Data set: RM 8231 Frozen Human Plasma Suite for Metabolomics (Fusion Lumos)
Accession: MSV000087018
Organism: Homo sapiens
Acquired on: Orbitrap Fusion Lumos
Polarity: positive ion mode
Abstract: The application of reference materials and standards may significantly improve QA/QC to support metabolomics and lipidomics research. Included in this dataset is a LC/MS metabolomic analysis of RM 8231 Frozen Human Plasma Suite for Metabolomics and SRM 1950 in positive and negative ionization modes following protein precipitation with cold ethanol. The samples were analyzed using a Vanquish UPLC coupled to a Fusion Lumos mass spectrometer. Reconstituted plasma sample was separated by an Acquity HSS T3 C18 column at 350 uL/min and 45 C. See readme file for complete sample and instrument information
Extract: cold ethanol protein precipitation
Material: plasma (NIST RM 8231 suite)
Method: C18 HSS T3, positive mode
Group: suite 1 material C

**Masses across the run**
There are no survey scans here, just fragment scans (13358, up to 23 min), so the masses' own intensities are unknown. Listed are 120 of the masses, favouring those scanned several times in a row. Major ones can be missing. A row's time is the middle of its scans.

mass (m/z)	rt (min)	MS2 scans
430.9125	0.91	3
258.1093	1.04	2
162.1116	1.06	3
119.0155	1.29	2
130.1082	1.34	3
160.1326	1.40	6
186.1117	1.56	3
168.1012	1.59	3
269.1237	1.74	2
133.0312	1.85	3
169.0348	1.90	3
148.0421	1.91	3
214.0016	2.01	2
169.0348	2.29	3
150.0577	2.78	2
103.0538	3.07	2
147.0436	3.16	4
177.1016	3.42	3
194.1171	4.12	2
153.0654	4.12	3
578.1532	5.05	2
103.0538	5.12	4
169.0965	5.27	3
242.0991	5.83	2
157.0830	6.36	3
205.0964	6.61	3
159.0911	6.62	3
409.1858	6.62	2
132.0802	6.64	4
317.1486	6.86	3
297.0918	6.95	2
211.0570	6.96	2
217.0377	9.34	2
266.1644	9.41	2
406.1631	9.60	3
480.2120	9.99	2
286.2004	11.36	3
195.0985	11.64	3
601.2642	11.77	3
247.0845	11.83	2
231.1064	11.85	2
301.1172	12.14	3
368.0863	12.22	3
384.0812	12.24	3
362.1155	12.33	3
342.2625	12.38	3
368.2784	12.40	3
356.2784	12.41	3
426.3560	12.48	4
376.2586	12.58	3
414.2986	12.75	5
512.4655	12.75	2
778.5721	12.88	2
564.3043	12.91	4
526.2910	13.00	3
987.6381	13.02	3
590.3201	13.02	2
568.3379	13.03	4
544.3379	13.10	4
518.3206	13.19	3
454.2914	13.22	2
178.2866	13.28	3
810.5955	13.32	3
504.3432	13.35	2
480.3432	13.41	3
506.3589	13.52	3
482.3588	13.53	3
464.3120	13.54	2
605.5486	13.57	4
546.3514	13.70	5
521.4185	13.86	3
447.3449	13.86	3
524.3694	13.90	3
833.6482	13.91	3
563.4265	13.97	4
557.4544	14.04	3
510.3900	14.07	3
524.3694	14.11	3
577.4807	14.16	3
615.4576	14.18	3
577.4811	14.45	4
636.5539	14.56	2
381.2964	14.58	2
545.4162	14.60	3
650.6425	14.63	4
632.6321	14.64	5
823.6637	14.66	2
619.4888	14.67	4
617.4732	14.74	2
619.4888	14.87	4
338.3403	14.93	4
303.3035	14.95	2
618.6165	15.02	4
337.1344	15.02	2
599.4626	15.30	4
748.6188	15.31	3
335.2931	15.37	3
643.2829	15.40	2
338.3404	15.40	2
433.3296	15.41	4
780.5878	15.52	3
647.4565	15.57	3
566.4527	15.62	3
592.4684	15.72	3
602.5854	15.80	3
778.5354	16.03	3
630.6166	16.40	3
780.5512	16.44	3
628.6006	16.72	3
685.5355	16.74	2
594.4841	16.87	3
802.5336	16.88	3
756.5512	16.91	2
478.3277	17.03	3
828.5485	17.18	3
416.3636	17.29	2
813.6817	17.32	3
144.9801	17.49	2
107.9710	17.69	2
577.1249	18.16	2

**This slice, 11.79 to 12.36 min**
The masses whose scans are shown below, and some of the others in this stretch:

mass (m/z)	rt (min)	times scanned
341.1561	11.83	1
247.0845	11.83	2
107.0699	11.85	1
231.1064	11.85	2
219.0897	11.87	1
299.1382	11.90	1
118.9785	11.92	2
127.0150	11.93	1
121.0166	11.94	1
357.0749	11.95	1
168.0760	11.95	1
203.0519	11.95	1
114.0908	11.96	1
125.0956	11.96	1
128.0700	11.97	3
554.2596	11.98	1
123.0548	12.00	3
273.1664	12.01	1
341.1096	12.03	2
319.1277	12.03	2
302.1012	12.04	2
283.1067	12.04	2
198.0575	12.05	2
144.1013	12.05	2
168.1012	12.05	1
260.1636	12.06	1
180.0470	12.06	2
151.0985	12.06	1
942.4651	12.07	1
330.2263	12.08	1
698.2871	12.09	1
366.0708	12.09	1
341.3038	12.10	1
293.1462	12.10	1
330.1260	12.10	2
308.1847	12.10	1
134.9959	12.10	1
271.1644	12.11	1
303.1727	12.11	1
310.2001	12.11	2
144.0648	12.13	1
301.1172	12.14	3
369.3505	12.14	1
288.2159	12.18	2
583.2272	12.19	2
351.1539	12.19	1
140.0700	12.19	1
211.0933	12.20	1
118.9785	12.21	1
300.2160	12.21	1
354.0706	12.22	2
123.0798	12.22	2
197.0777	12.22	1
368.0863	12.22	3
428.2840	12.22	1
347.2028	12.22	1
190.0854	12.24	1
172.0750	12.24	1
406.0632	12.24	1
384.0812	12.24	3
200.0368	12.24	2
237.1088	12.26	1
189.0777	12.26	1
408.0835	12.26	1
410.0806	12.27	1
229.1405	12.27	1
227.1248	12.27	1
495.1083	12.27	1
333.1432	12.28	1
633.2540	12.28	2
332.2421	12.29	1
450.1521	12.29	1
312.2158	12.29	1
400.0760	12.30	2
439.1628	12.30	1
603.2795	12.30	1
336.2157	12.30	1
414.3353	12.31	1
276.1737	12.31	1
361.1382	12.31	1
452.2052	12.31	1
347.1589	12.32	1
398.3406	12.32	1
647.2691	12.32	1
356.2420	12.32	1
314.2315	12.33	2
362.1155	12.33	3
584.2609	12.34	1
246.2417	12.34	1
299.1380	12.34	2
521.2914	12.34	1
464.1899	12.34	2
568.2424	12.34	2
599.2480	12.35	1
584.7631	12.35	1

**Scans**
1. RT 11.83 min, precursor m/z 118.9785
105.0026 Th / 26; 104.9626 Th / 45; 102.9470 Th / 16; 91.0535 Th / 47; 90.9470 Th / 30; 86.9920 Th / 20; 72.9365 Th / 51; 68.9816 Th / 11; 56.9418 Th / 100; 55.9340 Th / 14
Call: Likely iron adduct ion: FeC2H7O2+. Confidence 0.97.

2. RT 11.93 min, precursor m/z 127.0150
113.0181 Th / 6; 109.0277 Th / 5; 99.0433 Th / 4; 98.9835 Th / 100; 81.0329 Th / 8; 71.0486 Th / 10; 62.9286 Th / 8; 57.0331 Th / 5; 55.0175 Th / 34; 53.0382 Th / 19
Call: [M+H]+ of C2H7O4P, probably Ethyl dihydrogen phosphate, CCOP(=O)(O)O. Confidence 0.71. Likely class: Organic phosphoric acids and derivatives.
Ranked candidates for C2H7O4P [M+H]+:
- Ethyl dihydrogen phosphate, CCOP(=O)(O)O 0.71
- CCOO[PH](=O)O (in silico) 0.03
- not listed 0.26
Assigned peaks:
- 98.9835 H4O4P+ (C2H4 lost)

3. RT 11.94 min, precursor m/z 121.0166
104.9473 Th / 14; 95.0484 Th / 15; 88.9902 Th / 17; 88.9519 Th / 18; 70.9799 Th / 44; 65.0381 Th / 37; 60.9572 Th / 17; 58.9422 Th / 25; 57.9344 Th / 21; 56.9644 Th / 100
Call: Likely inorganic or metal-containing ion. Confidence 0.80.

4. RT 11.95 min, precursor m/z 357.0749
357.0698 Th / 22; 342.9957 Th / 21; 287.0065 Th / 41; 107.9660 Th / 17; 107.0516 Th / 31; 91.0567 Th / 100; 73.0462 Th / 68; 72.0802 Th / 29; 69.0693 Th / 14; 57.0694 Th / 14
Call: Fragments with one fitting formula: 72.0802 C4H10N+, 69.0693 C5H9+, 57.0694 C4H9+.

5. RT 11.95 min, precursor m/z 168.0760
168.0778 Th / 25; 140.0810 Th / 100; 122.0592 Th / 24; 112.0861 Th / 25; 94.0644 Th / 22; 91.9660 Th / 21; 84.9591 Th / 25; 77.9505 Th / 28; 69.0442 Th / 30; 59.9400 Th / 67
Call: Best ion formula, uncertain: C7H10N3O2+. Confidence 0.74.
Assigned peaks:
- 69.0442 C3H5N2+ (C4H5NO2 lost)
- 94.0644 C6H8N+ (CH2N2O2 lost)
- 112.0861 C5H10N3+ (C2O2 lost)
- 140.0810 C6H10N3O+ (CO lost)

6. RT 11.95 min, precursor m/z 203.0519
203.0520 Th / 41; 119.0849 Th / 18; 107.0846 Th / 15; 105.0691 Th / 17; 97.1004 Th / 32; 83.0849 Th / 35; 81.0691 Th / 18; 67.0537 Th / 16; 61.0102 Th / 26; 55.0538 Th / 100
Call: Best ion formula, uncertain: C12H11OS+. Possibly formed in the source.

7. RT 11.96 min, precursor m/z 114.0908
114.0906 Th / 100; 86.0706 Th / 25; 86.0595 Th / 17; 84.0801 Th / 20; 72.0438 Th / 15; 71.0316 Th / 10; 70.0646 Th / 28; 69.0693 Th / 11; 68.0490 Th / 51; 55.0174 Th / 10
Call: Ion C6H12NO+, likely [M+H]+ of C6H11NO; structure open. Confidence 0.72.
Ranked candidates for C6H11NO [M+H]+:
- Caprolactam, OC1=NCCCCC1 0.33
- 2-imino-4-methylpentanal, CC(C)CC(=N)C=O 0.05
- 2-iminohexanal, CCCCC(=N)C=O 0.05
- not listed 0.57
Assigned peaks:
- 55.0174 C3H3O+ (C3H9N lost)
- 68.0490 C4H6N+ (C2H6O lost)
- 69.0693 C5H9+ (CH3NO lost)
- 70.0646 C4H8N+ (C2H4O lost)
- 72.0438 C3H6NO+ (C3H6 lost)
- 84.0801 C5H10N+ (CH2O lost)
- 86.0595 C4H8NO+ (C2H4 lost)
- 114.0906 C6H12NO+ (precursor)

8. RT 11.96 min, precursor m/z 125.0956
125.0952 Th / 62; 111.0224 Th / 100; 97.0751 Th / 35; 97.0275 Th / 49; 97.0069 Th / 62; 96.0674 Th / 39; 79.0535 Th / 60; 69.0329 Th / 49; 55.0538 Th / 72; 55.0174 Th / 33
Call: Ion C8H13O+, likely [M+H]+ of C8H12O; structure open.

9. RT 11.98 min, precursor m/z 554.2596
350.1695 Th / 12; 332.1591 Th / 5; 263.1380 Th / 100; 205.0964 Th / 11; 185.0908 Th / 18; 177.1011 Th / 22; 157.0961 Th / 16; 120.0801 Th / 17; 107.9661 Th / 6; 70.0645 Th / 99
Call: Likely NCC(=O)NC(Cc1ccccc1)C(=O)NC(CO)C(=O)N1CCCC1C(=O)NC(Cc1ccccc1)C(=O)O or a close isomer (C28H35N5O7, [M+H]+). Confidence 0.75. Likely class: Polypeptides.
Assigned peaks:
- 70.0645 C4H8N+
- 120.0801 C8H10N+
- 157.0961 C7H13N2O2+
- 177.1011 C10H13N2O+
- 185.0908 C8H13N2O3+
- 205.0964 C11H13N2O2+
- 263.1380 C14H19N2O3+
- 332.1591 C17H22N3O4+
- 350.1695 C17H24N3O5+

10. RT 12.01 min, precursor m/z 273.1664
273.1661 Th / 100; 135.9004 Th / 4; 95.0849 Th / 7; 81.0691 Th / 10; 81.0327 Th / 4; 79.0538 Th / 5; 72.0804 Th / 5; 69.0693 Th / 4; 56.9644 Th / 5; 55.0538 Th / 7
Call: Ion C12H26NaO5+, likely [M+Na]+ of C12H26O5; structure open. Another ion of the same compound would help confirm this. Confidence 0.86.
Assigned peaks:
- 55.0538 C4H7+
- 69.0693 C5H9+
- 79.0538 C6H7+
- 81.0327 C5H5O+
- 81.0691 C6H9+
- 95.0849 C7H11+
- 273.1661 C12H26NaO5+ (precursor)

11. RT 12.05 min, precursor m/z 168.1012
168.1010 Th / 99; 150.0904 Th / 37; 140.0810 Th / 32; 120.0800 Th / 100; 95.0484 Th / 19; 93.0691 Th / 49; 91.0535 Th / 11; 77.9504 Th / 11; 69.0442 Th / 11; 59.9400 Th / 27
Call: [M+H]+ of C9H13NO2, probably (4-methoxy-3,5-dimethyl-2-pyridinyl)methanol, COc1c(C)cnc(CO)c1C. Confidence 0.72. Likely class: Pyridines and derivatives.
Ranked candidates for C9H13NO2 [M+H]+:
- (4-methoxy-3,5-dimethyl-2-pyridinyl)methanol, COc1c(C)cnc(CO)c1C 0.72
- not listed 0.28
Assigned peaks:
- 91.0535 C7H7+ (C2H7NO2 lost)
- 93.0691 C7H9+ (C2H5NO2 lost)
- 95.0484 C6H7O+ (C3H7NO lost)
- 120.0800 C8H10N+ (CH4O2 lost)
- 150.0904 C9H12NO+ (H2O lost)
- 168.1010 C9H14NO2+ (precursor)

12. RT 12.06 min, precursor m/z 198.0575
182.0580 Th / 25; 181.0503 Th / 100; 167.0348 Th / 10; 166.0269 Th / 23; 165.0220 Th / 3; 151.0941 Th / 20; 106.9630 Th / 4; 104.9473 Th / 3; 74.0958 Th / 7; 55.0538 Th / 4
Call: Ion formula C9H12NO2S+; adduct and structure open. This scan alone may not settle the call. Some main peaks are unassigned, so the spectrum may be mixed.

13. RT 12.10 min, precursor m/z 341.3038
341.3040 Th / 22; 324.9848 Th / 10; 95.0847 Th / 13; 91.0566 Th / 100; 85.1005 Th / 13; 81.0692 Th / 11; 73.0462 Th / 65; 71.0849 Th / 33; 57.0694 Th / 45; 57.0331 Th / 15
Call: Ion formula C21H41O3+; adduct and structure open. This scan alone may not settle the call. Some main peaks are unassigned, so the spectrum may be mixed.

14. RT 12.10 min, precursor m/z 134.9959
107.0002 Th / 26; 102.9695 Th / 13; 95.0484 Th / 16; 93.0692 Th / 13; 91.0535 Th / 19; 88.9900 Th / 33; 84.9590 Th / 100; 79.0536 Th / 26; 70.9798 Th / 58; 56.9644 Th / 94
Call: Likely calcium adduct ion: CaC2H7O4+. Confidence 0.93.

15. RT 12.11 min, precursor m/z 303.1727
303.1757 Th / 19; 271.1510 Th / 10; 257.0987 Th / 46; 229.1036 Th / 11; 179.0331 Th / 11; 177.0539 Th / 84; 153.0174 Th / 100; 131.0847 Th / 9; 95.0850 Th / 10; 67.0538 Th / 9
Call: Fragments with one fitting formula: 131.0847 C10H11+, 95.0850 C7H11+, 67.0538 C5H7+.

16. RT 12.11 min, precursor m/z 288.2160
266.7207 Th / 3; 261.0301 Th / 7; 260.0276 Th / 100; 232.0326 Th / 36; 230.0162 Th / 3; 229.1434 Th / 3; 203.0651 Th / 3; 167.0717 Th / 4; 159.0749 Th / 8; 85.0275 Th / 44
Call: Best ion formula, uncertain: C15H30NO4+. Some main peaks are unassigned, so the spectrum may be mixed.

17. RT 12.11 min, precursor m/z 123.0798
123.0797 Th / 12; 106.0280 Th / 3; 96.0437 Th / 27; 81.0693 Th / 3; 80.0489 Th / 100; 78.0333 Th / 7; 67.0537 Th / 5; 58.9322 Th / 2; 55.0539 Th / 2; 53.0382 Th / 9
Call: Best ion formula, uncertain: C8H11O+. This scan alone may not settle the call. Some main peaks are unassigned, so the spectrum may be mixed.

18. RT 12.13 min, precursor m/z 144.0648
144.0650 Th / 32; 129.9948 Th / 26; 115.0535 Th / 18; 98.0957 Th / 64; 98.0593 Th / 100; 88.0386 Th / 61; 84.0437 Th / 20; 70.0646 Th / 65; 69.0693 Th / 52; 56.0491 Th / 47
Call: Ion formula C6H10NO3+; adduct and structure open. Confidence 0.98.
Assigned peaks:
- 56.0491 C3H6N+ (C3H4O3 lost)
- 69.0693 C5H9+ (CHNO3 lost)
- 70.0646 C4H8N+ (C2H2O3 lost)
- 84.0437 C4H6NO+ (C2H4O2 lost)
- 88.0386 C3H6NO2+ (C3H4O lost)
- 98.0593 C5H8NO+ (CH2O2 lost)
- 144.0650 C6H10NO3+ (precursor)

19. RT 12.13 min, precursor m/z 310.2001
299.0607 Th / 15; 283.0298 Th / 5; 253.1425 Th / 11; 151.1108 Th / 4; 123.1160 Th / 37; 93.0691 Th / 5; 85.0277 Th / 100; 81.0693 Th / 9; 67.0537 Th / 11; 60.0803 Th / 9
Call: Ion formula C17H28NO4+; adduct and structure open. Confidence 0.97. Likely class: Fatty Acyls.
Assigned peaks:
- 60.0803 C3H10N+
- 67.0537 C5H7+
- 81.0693 C6H9+
- 85.0277 C4H5O2+
- 93.0691 C7H9+
- 123.1160 C9H15+
- 151.1108 C10H15O+
- 253.1425 C14H21O4+ (C3H7N lost)

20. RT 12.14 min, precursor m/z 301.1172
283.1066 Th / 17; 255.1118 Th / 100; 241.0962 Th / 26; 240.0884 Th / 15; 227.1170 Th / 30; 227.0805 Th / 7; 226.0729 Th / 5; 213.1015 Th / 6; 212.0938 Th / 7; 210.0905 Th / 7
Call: Ion C16H17N2O4+, likely [M+H]+ of C16H16N2O4; structure open. Confidence 0.84.
Assigned peaks:
- 210.0905 C14H12NO+ (C2H5NO3 lost)
- 213.1015 C13H13N2O+ (C3H4O3 lost)
- 227.0805 C13H11N2O2+ (C3H6O2 lost)
- 227.1170 C14H15N2O+ (C2H2O3 lost)
- 240.0884 C14H12N2O2+•
- 241.0962 C14H13N2O2+ (C2H4O2 lost)
- 255.1118 C15H15N2O2+ (CH2O2 lost)
- 283.1066 C16H15N2O3+ (H2O lost)

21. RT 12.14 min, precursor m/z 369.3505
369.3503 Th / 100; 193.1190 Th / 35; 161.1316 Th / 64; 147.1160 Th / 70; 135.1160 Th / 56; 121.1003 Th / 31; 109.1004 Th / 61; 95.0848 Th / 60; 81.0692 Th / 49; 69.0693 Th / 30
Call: Ion formula C27H45+; adduct and structure open. Confidence 1.00.
Assigned peaks:
- 69.0693 C5H9+
- 81.0692 C6H9+
- 95.0848 C7H11+
- 109.1004 C8H13+
- 121.1003 C9H13+
- 135.1160 C10H15+
- 147.1160 C11H15+
- 161.1316 C12H17+
- 369.3503 C27H45+ (precursor)

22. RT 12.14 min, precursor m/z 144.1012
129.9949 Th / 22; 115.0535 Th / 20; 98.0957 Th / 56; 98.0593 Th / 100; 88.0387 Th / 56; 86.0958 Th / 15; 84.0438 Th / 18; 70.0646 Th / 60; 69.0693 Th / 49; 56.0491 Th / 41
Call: Ion formula C7H14NO2+; adduct and structure open. Confidence 0.99.
Assigned peaks:
- 56.0491 C3H6N+ (C4H8O2 lost)
- 69.0693 C5H9+ (C2H5NO2 lost)
- 70.0646 C4H8N+ (C3H6O2 lost)
- 84.0438 C4H6NO+ (C3H8O lost)
- 86.0958 C5H12N+ (C2H2O2 lost)
- 88.0387 C3H6NO2+ (C4H8 lost)
- 98.0593 C5H8NO+ (C2H6O lost)
- 98.0957 C6H12N+ (CH2O2 lost)

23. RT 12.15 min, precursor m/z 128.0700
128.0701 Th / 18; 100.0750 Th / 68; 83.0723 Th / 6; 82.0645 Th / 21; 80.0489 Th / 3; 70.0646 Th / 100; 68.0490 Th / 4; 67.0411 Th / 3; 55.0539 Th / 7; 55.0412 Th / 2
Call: Ion formula C6H10NO2+; adduct and structure open. Confidence 0.99.
Assigned peaks:
- 55.0539 C4H7+ (C2H3NO2 lost)
- 70.0646 C4H8N+ (C2H2O2 lost)
- 82.0645 C5H8N+ (CH2O2 lost)
- 100.0750 C5H10NO+ (CO lost)
- 128.0701 C6H10NO2+ (precursor)

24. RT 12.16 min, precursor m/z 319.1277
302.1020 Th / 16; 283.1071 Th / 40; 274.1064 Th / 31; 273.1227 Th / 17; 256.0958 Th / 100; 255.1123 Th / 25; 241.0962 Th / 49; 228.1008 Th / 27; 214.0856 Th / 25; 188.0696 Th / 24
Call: Ion formula C16H19N2O5+; adduct and structure open. Confidence 0.99.
Ranked candidates for C16H18N2O5 [M+H]+:
- C=CC1=C(C)C(=O)NC1(O)C=C1NC(=O)C(CCC(=O)O)=C1C 0.25
- C=CC1=C(C)C(O)(C=C2NC(=O)C(CCC(=O)O)=C2C)NC1=O 0.13
- not listed 0.62
Assigned peaks:
- 188.0696 C11H10NO2+
- 214.0856 C13H12NO2+
- 228.1008 C14H14NO2+ (C2H5NO3 lost)
- 241.0962 C14H13N2O2+ (C2H6O3 lost)
- 256.0958 C15H14NO3+ (CH5NO2 lost)
- 274.1064 C15H16NO4+ (CH3NO lost)

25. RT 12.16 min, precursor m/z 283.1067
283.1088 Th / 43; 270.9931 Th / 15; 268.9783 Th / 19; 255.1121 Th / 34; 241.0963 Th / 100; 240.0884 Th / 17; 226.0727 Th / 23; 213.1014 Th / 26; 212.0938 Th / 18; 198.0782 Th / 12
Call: Ion formula C16H15N2O3+; adduct and structure open. Confidence 0.99.
Assigned peaks:
- 198.0782 C12H10N2O+•
- 212.0938 C13H12N2O+•
- 213.1014 C13H13N2O+ (C3H2O2 lost)
- 226.0727 C13H10N2O2+•
- 240.0884 C14H12N2O2+•
- 241.0963 C14H13N2O2+ (C2H2O lost)
- 255.1121 C15H15N2O2+ (CO lost)
- 283.1088 C16H15N2O3+ (precursor)

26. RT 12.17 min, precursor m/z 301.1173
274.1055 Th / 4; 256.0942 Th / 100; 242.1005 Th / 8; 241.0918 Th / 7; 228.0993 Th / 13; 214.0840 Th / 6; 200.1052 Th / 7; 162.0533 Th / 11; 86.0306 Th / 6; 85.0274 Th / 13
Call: Ion formula C16H17N2O4+; adduct and structure open. Confidence 0.96.
Assigned peaks:
- 85.0274 C4H5O2+
- 162.0533 C9H8NO2+
- 200.1052 C13H14NO+
- 214.0840 C13H12NO2+ (C3H5NO2 lost)
- 256.0942 C15H14NO3+ (CH3NO lost)
- 274.1055 C15H16NO4+ (HCN lost)

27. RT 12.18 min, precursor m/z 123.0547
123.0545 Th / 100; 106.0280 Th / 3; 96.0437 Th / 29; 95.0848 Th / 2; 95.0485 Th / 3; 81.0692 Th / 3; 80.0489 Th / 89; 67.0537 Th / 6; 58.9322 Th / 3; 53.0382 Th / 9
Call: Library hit: Nicotinamide; C6H6N2O; [M+H]+; NC(=O)c1cccnc1. (Organoheterocyclic compounds > Pyridines and derivatives).
Assigned peaks:
- 53.0382 C4H5+ (C2H2N2O lost)
- 80.0489 C5H6N+ (HNCO lost)
- 96.0437 C5H6NO+ (HCN lost)
- 106.0280 C6H4NO+ (NH3 lost)
- 123.0545 C6H7N2O+ (precursor)

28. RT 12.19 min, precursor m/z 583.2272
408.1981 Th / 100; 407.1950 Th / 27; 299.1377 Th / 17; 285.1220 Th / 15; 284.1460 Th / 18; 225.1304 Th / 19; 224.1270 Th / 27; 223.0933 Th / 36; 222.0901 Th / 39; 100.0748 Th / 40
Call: Likely COc1ccccc1OCCNCC(COc1cccc2[nH]c3ccccc3c12)OC1OC(C(=O)O)C(O)C(O)C1O or a close isomer (C30H34N2O10, [M+H]+). Confidence 0.84.
Ranked candidates for C30H34N2O10 [M+H]+:
- COc1ccccc1OCCNCC(COc1cccc2[nH]c3ccccc3c12)OC1OC(C(=O)O)C(O)C(O)C1O 0.47
- COc1ccccc1OCCNCC(O)COc1cccc2c1c1ccccc1n2C1OC(C(=O)O)C(O)C(O)C1O (in silico) 0.04
- COc1ccccc1OCCN(CC(O)COc1cccc2[nH]c3ccccc3c12)C1OC(C(=O)O)C(O)C(O)C1O 0.03
- not listed 0.46
Assigned peaks:
- 100.0748 C5H10NO+
- 222.0901 C15H12NO+
- 224.1270 C12H18NO3+
- 285.1220 C16H17N2O3+
- 299.1377 C17H19N2O3+
- 407.1950 C24H27N2O4+
- 408.1981 C21H30NO7+

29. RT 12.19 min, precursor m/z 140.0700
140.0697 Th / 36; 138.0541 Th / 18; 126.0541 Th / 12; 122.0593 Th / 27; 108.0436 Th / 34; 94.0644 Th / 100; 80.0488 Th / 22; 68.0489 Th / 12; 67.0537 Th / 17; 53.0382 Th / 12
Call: Ion formula C7H10NO2+; adduct and structure open. Confidence 1.00.
Assigned peaks:
- 53.0382 C4H5+ (C3H5NO2 lost)
- 67.0537 C5H7+ (C2H3NO2 lost)
- 68.0489 C4H6N+ (C3H4O2 lost)
- 80.0488 C5H6N+ (C2H4O2 lost)
- 94.0644 C6H8N+ (CH2O2 lost)
- 108.0436 C6H6NO+ (CH4O lost)
- 122.0593 C7H8NO+ (H2O lost)
- 126.0541 C6H8NO2+ (CH2 lost)
- 140.0697 C7H10NO2+ (precursor)

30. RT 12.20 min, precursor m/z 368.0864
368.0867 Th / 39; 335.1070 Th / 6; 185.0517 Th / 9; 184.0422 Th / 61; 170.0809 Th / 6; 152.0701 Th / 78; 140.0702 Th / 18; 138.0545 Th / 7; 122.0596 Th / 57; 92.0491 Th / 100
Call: [M+H]+, C16H15F2N3O3S, COc1ccnc(CSc2nc3cc(OC(F)F)ccc3[nH]2)c1OC, Pantoprazole sulfide [level 2].
Assigned peaks:
- 185.0517 C8H7F2N2O+ from *c1nc2cc(OC(F)F)ccc2[nH]1
- 368.0867 C16H16F2N3O3S+ (precursor)

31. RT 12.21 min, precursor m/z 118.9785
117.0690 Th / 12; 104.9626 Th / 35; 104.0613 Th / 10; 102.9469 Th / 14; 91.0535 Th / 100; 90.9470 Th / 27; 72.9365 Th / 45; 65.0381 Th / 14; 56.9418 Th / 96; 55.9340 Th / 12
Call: Likely iron adduct ion: FeC2H7O2+. Confidence 0.97.

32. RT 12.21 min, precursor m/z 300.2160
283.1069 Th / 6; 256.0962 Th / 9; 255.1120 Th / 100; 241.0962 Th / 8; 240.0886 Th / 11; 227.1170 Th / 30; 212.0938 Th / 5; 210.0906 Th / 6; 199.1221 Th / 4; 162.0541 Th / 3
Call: Ion formula C16H30NO4+; adduct and structure open. This scan alone may not settle the call. Some main peaks are unassigned, so the spectrum may be mixed.

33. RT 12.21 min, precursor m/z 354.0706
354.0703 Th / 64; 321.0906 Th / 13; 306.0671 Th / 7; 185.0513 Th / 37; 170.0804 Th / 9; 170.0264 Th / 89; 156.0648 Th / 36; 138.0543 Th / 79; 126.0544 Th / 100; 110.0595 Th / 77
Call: [M+H]+ of C15H13F2N3O3S, probably 4'-O-Demethyl pantoprazole sulfide, COc1c(CSc2nc3ccc(OC(F)F)cc3[nH]2)[nH]ccc1=O. Confidence 0.71. Likely class: Benzimidazoles.
Ranked candidates for C15H13F2N3O3S [M+H]+:
- 4'-O-Demethyl pantoprazole sulfide, COc1c(CSc2nc3ccc(OC(F)F)cc3[nH]2)[nH]ccc1=O 0.71
- not listed 0.29
Assigned peaks:
- 185.0513 C8H7F2N2O+ from *c1nc2ccc(OC(F)F)cc2[nH]1
- 306.0671 C14H10F2N3O3+ (CH4S lost)
- 321.0906 C15H13F2N3O3+•
- 354.0703 C15H14F2N3O3S+ (precursor)

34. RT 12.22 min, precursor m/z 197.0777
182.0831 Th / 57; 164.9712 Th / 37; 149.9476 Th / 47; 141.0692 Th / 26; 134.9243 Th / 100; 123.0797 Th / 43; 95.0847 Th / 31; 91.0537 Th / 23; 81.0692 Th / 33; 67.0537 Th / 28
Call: Fragments with one fitting formula: 95.0847 C7H11+, 81.0692 C6H9+, 67.0537 C5H7+.

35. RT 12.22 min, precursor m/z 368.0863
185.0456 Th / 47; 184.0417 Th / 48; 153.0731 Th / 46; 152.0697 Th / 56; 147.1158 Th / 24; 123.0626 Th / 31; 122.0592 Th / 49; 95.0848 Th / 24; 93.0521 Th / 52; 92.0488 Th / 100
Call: [M+H]+ of C16H15F2N3O3S, probably Pantoprazole sulfide, COc1ccnc(CSc2nc3ccc(OC(F)F)cc3[nH]2)c1OC. Confidence 0.78.
Ranked candidates for C16H15F2N3O3S [M+H]+:
- Pantoprazole sulfide, COc1ccnc(CSc2nc3ccc(OC(F)F)cc3[nH]2)c1OC 0.78
- not listed 0.22
Assigned peaks:
- 92.0488 C6H6N+
- 95.0848 C7H11+
- 122.0592 C7H8NO+
- 147.1158 C11H15+
- 152.0697 C8H10NO2+ from *Cc1nccc(OC)c1OC
- 185.0456 C11H7NO2+•

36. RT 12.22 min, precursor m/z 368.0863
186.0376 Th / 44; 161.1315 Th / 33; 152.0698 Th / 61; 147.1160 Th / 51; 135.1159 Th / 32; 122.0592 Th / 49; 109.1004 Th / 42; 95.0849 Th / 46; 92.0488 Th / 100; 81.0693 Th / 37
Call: [M+H]+ of C16H15F2N3O3S, probably Pantoprazole sulfide, COc1ccnc(CSc2nc3ccc(OC(F)F)cc3[nH]2)c1OC. Confidence 0.82.
Ranked candidates for C16H15F2N3O3S [M+H]+:
- Pantoprazole sulfide, COc1ccnc(CSc2nc3ccc(OC(F)F)cc3[nH]2)c1OC 0.82
- not listed 0.18
Assigned peaks:
- 81.0693 C6H9+
- 92.0488 C6H6N+
- 95.0849 C7H11+
- 109.1004 C8H13+
- 122.0592 C7H8NO+
- 135.1159 C10H15+
- 147.1160 C11H15+

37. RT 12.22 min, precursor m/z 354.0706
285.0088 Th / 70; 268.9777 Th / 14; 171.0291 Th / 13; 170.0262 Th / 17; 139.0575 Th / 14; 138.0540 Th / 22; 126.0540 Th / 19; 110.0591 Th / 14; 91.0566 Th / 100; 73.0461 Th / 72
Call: Likely siloxane background ion. Confidence 0.95.

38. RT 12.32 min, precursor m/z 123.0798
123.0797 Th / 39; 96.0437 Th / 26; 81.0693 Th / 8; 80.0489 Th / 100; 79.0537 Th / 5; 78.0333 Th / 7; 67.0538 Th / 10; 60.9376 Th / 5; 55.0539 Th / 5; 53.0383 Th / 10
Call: Best ion formula, uncertain: C8H11O+. This scan alone may not settle the call.

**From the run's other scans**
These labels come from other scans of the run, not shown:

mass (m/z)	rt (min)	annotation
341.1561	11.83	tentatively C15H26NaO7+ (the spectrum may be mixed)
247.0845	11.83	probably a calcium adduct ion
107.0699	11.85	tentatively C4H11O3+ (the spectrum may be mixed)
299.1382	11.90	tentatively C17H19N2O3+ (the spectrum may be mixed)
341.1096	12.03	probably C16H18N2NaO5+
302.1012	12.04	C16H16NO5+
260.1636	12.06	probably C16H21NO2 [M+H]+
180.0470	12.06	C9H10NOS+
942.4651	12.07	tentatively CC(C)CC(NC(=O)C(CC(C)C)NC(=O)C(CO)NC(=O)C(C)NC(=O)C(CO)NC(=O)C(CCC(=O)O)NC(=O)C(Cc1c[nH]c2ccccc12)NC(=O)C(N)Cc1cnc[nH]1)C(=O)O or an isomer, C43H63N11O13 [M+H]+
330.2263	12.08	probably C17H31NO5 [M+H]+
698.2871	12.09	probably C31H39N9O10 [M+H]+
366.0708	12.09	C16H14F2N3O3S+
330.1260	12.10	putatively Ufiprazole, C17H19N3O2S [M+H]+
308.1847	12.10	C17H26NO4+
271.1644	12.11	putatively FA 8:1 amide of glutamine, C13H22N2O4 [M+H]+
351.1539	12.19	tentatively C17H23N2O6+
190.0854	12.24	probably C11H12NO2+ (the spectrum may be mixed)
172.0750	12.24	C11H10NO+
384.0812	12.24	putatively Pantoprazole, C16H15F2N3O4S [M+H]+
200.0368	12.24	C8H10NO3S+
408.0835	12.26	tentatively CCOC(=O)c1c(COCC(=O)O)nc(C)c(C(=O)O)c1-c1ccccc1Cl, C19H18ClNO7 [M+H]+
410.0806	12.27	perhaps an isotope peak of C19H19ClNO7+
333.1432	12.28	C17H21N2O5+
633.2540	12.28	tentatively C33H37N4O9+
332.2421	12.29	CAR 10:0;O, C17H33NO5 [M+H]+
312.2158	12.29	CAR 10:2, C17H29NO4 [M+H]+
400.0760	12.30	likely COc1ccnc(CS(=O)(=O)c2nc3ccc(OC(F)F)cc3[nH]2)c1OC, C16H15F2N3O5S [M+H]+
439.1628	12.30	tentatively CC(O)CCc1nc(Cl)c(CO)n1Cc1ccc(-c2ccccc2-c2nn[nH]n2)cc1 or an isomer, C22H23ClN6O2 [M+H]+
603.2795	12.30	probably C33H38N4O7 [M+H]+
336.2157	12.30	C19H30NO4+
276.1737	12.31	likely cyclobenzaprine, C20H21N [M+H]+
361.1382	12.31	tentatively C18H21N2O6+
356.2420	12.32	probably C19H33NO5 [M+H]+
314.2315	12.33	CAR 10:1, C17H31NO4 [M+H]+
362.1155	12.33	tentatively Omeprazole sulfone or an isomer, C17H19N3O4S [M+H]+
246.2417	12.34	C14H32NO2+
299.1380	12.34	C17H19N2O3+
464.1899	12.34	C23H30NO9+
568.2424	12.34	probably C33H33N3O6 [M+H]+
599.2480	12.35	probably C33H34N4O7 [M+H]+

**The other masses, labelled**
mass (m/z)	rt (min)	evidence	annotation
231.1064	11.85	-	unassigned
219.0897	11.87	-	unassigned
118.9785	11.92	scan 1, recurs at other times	probably an iron adduct ion (perhaps background, or a peak's tail)
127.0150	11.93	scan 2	likely Ethyl dihydrogen phosphate, C2H7O4P [M+H]+
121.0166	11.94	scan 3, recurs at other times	probably an inorganic or metal-containing ion (perhaps background, or a peak's tail)
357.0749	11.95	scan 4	unassigned
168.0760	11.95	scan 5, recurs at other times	tentatively C7H10N3O2+ (perhaps background, or a peak's tail)
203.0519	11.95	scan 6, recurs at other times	tentatively C12H11OS+ (perhaps background, or a peak's tail)
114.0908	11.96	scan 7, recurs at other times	probably C6H11NO [M+H]+ (perhaps background, or a peak's tail)
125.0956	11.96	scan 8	probably C8H12O [M+H]+
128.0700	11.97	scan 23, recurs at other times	C6H10NO2+ (perhaps background, or a peak's tail)
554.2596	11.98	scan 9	likely NCC(=O)NC(Cc1ccccc1)C(=O)NC(CO)C(=O)N1CCCC1C(=O)NC(Cc1ccccc1)C(=O)O or an isomer, C28H35N5O7 [M+H]+
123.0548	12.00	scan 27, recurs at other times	putatively Nicotinamide, C6H6N2O [M+H]+ (perhaps background, or a peak's tail)
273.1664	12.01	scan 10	probably C12H26O5 [M+Na]+
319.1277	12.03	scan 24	C16H19N2O5+
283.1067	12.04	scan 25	C16H15N2O3+
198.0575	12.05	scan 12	probably C9H12NO2S+ (the spectrum may be mixed)
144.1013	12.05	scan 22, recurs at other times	C7H14NO2+ (perhaps background, or a peak's tail)
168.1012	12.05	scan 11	likely (4-methoxy-3,5-dimethyl-2-pyridinyl)methanol, C9H13NO2 [M+H]+
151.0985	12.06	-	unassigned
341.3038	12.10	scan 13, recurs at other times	probably C21H41O3+ (the spectrum may be mixed) (perhaps background, or a peak's tail)
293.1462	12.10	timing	probably [M+Na]+ of the molecule that gives 271.1644 (putatively FA 8:1 amide of glutamine)
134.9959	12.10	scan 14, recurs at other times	probably a calcium adduct ion (perhaps background, or a peak's tail)
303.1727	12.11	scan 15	unassigned
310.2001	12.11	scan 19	C17H28NO4+
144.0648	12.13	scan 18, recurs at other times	C6H10NO3+ (perhaps background, or a peak's tail)
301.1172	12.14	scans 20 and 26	probably C16H16N2O4 [M+H]+
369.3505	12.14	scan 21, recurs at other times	C27H45+ (perhaps background, or a peak's tail)
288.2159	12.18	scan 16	tentatively C15H30NO4+ (the spectrum may be mixed)
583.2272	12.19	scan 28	likely COc1ccccc1OCCNCC(COc1cccc2[nH]c3ccccc3c12)OC1OC(C(=O)O)C(O)C(O)C1O or an isomer, C30H34N2O10 [M+H]+
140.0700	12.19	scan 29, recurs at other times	C7H10NO2+ (perhaps background, or a peak's tail)
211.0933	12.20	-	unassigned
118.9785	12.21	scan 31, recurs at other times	probably an iron adduct ion (perhaps background, or a peak's tail)
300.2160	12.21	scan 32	probably C16H30NO4+ (the spectrum may be mixed)
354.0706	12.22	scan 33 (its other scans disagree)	likely 4'-O-Demethyl pantoprazole sulfide, C15H13F2N3O3S [M+H]+
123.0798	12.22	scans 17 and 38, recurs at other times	tentatively C8H11O+ (the spectrum may be mixed) (perhaps background, or a peak's tail)
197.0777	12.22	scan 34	unassigned
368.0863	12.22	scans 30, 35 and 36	putatively Pantoprazole sulfide, C16H15F2N3O3S [M+H]+
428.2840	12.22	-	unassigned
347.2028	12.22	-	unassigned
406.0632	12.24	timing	probably [M+Na]+ of the molecule that gives 384.0812 (putatively Pantoprazole)
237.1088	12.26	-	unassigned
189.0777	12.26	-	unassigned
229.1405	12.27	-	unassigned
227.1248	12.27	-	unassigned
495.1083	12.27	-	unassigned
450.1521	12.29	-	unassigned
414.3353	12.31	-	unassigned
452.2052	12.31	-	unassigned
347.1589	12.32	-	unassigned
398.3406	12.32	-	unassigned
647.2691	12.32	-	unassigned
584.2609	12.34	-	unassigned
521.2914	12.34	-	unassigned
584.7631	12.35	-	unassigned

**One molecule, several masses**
- At 12.11 min, 2 masses probably come from one molecule, putatively FA 8:1 amide of glutamine (C13H22N2O4): 271.1644 [M+H]+ and 293.1462 [M+Na]+.
- At 12.24 min, 2 masses probably come from one molecule, putatively Pantoprazole (C16H15F2N3O4S): 384.0812 [M+H]+ and 406.0632 [M+Na]+.